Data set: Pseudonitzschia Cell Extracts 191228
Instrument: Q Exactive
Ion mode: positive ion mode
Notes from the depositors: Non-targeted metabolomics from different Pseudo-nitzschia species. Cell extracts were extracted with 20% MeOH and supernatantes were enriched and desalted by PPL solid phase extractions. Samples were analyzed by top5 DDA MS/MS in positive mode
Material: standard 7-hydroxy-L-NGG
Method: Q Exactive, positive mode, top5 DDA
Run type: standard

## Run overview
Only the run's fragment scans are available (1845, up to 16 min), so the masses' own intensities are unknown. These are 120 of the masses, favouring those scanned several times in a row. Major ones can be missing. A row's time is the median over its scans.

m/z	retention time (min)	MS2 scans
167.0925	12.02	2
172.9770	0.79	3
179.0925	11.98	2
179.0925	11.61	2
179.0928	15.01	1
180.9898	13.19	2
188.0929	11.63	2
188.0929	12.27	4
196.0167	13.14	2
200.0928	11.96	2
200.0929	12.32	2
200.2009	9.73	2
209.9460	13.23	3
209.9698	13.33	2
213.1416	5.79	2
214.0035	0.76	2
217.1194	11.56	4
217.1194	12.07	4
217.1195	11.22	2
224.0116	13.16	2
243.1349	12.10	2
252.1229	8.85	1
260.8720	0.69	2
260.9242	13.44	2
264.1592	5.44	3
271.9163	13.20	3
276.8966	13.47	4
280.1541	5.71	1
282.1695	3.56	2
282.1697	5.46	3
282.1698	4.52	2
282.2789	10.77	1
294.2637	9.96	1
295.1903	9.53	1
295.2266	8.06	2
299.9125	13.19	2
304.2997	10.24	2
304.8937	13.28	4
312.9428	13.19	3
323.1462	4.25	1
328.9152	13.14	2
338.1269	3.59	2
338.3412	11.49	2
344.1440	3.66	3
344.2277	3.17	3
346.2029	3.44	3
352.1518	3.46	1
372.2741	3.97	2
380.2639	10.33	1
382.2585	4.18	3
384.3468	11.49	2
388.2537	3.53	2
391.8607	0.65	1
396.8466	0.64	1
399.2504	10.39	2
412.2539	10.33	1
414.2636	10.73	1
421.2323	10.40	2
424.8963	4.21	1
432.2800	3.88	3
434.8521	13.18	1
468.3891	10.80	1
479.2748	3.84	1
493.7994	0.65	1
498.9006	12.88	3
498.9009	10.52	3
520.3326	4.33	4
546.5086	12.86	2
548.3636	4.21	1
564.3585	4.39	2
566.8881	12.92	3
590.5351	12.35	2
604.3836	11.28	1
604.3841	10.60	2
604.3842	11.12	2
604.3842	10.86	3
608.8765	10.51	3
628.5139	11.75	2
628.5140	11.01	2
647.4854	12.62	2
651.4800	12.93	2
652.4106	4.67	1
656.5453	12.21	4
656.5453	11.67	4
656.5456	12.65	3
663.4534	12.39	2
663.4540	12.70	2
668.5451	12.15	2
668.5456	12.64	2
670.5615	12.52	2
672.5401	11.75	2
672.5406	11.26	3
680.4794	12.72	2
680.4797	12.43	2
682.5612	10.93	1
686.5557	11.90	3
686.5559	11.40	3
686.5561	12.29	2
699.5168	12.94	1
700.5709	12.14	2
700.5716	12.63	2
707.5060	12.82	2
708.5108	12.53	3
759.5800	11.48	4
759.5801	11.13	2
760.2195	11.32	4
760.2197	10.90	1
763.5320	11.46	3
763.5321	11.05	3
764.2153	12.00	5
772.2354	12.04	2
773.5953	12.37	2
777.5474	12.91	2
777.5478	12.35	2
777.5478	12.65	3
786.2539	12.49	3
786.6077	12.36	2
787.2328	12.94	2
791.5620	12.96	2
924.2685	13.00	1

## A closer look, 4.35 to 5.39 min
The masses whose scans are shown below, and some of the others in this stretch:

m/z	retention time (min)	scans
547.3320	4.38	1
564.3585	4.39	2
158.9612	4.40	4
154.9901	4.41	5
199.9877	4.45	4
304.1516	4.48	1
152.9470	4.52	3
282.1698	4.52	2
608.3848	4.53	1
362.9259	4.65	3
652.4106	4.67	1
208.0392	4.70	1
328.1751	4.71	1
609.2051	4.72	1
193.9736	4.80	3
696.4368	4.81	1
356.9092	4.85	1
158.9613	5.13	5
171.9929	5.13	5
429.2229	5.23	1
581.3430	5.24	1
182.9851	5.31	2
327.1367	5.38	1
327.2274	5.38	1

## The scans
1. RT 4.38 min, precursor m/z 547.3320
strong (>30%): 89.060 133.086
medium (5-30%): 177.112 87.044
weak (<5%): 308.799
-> Likely dodecaethylene glycol, OCCOCCOCCOCCOCCOCCOCCOCCOCCOCCOCCOCCO (C24H50O13, [M+H]+). (p = 0.84). Class: Organooxygen compounds.
Fragment ions:
- 177.112: C8H17O4+
- 133.086: C6H13O3+
- 89.060: C4H9O2+
- 87.044: C4H7O2+
Chance of each structure for C24H50O13 [M+H]+:
- dodecaethylene glycol, OCCOCCOCCOCCOCCOCCOCCOCCOCCOCCOCCOCCO (84%)
- other (16%)

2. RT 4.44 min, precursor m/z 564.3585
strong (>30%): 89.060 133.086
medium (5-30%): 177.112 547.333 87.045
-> Comes out with scan 1, and together they fit one molecule, C24H50O13, as [M+H]+ there and [M+NH4]+ here. Level 2: dodecaethylene glycol | C24H50O13 | [M+NH4]+ | OCCOCCOCCOCCOCCOCCOCCOCCOCCOCCOCCOCCO. (Organooxygen compounds).
Fragment ions:
- 547.333: C24H51O13+ (NH3 lost)
- 177.112: C8H17O4+
- 133.086: C6H13O3+
- 89.060: C4H9O2+
- 87.045: C4H7O2+

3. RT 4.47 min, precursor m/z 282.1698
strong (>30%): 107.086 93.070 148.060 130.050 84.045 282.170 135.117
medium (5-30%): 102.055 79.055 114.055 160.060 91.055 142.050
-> Ion C15H24NO4+, likely [M+H]+ of C15H23NO4; structure open. (p = 0.79).
Fragment ions:
- 282.170: precursor
- 160.060: C6H10NO4+
- 148.060: C5H10NO4+
- 142.050: C6H8NO3+
- 135.117: C10H15+
- 130.050: C5H8NO3+
- 114.055: C5H8NO2+
- 107.086: C8H11+
- 102.055: C4H8NO2+
- 93.070: C7H9+
- 91.055: C7H7+
- 84.045: C4H6NO+
- 79.055: C6H7+
Chance of each structure for C15H23NO4 [M+H]+:
- CC1=C(CNC(CCC(=O)O)C(=O)O)C(C)(C)CC=C1 (19%)
- other (81%)

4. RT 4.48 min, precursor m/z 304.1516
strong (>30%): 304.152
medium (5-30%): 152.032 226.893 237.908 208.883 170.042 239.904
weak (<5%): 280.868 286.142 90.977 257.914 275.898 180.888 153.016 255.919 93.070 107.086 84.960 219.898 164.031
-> Appears at about the same time as scan 3, and together they fit one molecule, C15H23NO4, as [M+H]+ there and [M+Na]+ here. So this ion is probably C15H23NNaO4+.

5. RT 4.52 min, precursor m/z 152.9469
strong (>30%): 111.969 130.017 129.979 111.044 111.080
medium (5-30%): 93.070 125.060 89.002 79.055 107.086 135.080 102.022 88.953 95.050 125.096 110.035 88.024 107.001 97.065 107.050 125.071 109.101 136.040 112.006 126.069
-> No confident formula. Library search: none.

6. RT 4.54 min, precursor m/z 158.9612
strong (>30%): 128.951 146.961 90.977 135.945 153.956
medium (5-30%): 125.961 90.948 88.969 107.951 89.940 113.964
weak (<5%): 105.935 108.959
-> Reads as inorganic or metal-containing ion. (p = 0.80)

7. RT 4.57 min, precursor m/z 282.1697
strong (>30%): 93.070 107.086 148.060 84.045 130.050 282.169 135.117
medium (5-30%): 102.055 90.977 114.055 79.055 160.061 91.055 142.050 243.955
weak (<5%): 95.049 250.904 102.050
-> Ion formula C15H24NO4+; adduct and structure open. (p = 1.00).
Fragment ions:
- 282.169: precursor
- 160.061: C6H10NO4+
- 148.060: C5H10NO4+
- 142.050: C6H8NO3+
- 135.117: C10H15+
- 130.050: C5H8NO3+
- 114.055: C5H8NO2+
- 107.086: C8H11+
- 102.055: C4H8NO2+
- 95.049: C6H7O+
- 93.070: C7H9+
- 91.055: C7H7+
- 84.045: C4H6NO+
- 79.055: C6H7+

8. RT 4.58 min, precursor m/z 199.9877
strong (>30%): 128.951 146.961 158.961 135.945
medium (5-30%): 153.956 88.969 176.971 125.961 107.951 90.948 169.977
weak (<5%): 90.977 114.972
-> Reads as inorganic or metal-containing ion. (p = 0.80)

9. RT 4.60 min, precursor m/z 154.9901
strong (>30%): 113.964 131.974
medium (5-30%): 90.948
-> Reads as inorganic or metal-containing ion. (p = 0.80)

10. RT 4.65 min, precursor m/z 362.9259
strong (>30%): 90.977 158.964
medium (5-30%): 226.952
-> Reads as salt cluster ion. (p = 0.94)

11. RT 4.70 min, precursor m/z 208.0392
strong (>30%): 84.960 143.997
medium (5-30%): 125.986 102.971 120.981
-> Probably not a sample metabolite as such: calcium adduct ion, CaC7H10N3O2+. (p = 0.80)

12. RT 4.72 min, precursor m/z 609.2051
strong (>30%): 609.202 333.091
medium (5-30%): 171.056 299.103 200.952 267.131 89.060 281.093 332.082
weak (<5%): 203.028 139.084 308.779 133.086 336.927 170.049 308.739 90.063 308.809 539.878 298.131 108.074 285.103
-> No confident formula. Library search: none.

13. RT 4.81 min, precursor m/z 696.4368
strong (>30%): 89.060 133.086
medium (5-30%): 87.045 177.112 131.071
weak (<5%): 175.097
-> Likely HO-PEG15-OH, OCCOCCOCCOCCOCCOCCOCCOCCOCCOCCOCCOCCOCCOCCOCCO (C30H62O16, [M+NH4]+). (p = 0.89). Class: Organooxygen compounds.
Fragment ions:
- 177.112: C8H17O4+
- 175.097: C8H15O4+
- 133.086: C6H13O3+
- 131.071: C6H11O3+
- 89.060: C4H9O2+
- 87.045: C4H7O2+
Chance of each structure for C30H62O16 [M+NH4]+:
- HO-PEG15-OH, OCCOCCOCCOCCOCCOCCOCCOCCOCCOCCOCCOCCOCCOCCOCCO (89%)
- other (11%)

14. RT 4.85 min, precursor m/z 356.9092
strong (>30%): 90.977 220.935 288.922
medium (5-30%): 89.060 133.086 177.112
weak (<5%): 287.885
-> No confident formula. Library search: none.

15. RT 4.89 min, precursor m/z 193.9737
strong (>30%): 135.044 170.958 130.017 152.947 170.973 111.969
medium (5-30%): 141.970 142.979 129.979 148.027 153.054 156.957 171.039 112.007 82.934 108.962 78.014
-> Reads as inorganic or metal-containing ion. This scan alone may not settle the call. (p = 0.78)

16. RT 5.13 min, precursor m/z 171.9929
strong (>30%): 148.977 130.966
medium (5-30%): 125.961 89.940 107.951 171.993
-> Reads as inorganic or metal-containing ion. (p = 0.80)

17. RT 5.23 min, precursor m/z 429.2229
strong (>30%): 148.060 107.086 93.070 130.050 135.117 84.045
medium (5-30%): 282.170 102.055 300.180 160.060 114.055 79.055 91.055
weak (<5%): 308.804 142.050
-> Best ion formula, uncertain: C20H33N2O8+. (p = 0.76).
Fragment ions:
- 282.170: C15H24NO4+
- 160.060: C6H10NO4+
- 148.060: C5H10NO4+
- 142.050: C6H8NO3+
- 135.117: C10H15+
- 130.050: C5H8NO3+
- 114.055: C5H8NO2+
- 107.086: C8H11+
- 102.055: C4H8NO2+
- 93.070: C7H9+
- 91.055: C7H7+
- 84.045: C4H6NO+
- 79.055: C6H7+

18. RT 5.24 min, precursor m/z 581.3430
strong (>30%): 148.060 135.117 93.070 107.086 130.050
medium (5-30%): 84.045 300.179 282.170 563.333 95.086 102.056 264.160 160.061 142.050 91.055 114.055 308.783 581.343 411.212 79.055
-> Ion C30H49N2O9+, likely [M+H]+ of C30H48N2O9; structure open. (p = 0.77).
Fragment ions:
- 581.343: precursor
- 563.333: C30H47N2O8+ (H2O lost)
- 282.170: C15H24NO4+
- 264.160: C15H22NO3+
- 160.061: C6H10NO4+
- 148.060: C5H10NO4+
- 142.050: C6H8NO3+
- 135.117: C10H15+
- 130.050: C5H8NO3+
- 114.055: C5H8NO2+
- 107.086: C8H11+
- 102.056: C4H8NO2+
- 95.086: C7H11+
- 93.070: C7H9+
- 91.055: C7H7+
- 84.045: C4H6NO+
- 79.055: C6H7+

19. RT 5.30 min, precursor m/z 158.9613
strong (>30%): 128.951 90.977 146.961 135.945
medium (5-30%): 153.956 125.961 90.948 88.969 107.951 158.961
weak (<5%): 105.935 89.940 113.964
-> Reads as salt cluster ion. (p = 0.80)

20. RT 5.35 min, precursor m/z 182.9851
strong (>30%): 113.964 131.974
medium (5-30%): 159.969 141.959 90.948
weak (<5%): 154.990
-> Reads as inorganic or metal-containing ion. (p = 0.80)

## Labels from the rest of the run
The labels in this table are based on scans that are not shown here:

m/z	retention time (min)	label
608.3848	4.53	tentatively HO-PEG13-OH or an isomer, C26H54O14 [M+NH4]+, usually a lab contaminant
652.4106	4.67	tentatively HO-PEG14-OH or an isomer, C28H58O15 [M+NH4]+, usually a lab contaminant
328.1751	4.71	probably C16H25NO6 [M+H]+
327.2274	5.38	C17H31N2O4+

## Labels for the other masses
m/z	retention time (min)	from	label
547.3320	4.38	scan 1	likely dodecaethylene glycol, C24H50O13 [M+H]+, usually a lab contaminant
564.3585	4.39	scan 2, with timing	probably [M+NH4]+ of the molecule that gives 547.3320 (likely dodecaethylene glycol), usually a lab contaminant
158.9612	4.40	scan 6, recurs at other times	probably an inorganic or metal-containing ion (perhaps background, or a peak's tail)
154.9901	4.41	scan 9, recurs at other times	probably an inorganic or metal-containing ion (perhaps background, or a peak's tail)
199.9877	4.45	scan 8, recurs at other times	probably an inorganic or metal-containing ion (perhaps background, or a peak's tail)
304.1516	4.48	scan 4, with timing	probably [M+Na]+ of the molecule that gives 282.1698 (C15H23NO4)
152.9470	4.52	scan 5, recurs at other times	unknown (perhaps background, or a peak's tail)
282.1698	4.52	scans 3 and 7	probably C15H23NO4 [M+H]+
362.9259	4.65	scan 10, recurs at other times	probably a salt cluster ion (perhaps background, or a peak's tail)
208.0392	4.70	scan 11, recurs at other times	probably a calcium adduct ion (perhaps background, or a peak's tail)
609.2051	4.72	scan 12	unknown
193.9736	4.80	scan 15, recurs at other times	probably an inorganic or metal-containing ion (perhaps background, or a peak's tail)
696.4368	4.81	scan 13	likely HO-PEG15-OH, C30H62O16 [M+NH4]+, usually a lab contaminant
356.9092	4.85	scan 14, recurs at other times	unknown (perhaps background, or a peak's tail)
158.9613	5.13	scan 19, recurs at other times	probably a salt cluster ion (perhaps background, or a peak's tail)
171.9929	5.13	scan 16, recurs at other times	probably an inorganic or metal-containing ion (perhaps background, or a peak's tail)
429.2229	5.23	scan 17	tentatively C20H33N2O8+
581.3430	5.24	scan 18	probably C30H48N2O9 [M+H]+
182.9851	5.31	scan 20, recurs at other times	probably an inorganic or metal-containing ion (perhaps background, or a peak's tail)
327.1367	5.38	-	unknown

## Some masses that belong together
- At 4.38 min, 2 masses probably come from one molecule, likely dodecaethylene glycol (C24H50O13), usually a lab contaminant: 547.3320 [M+H]+ and 564.3585 [M+NH4]+.
- At 4.52 min, 2 masses probably come from one molecule, C15H23NO4: 282.1698 [M+H]+ and 304.1516 [M+Na]+.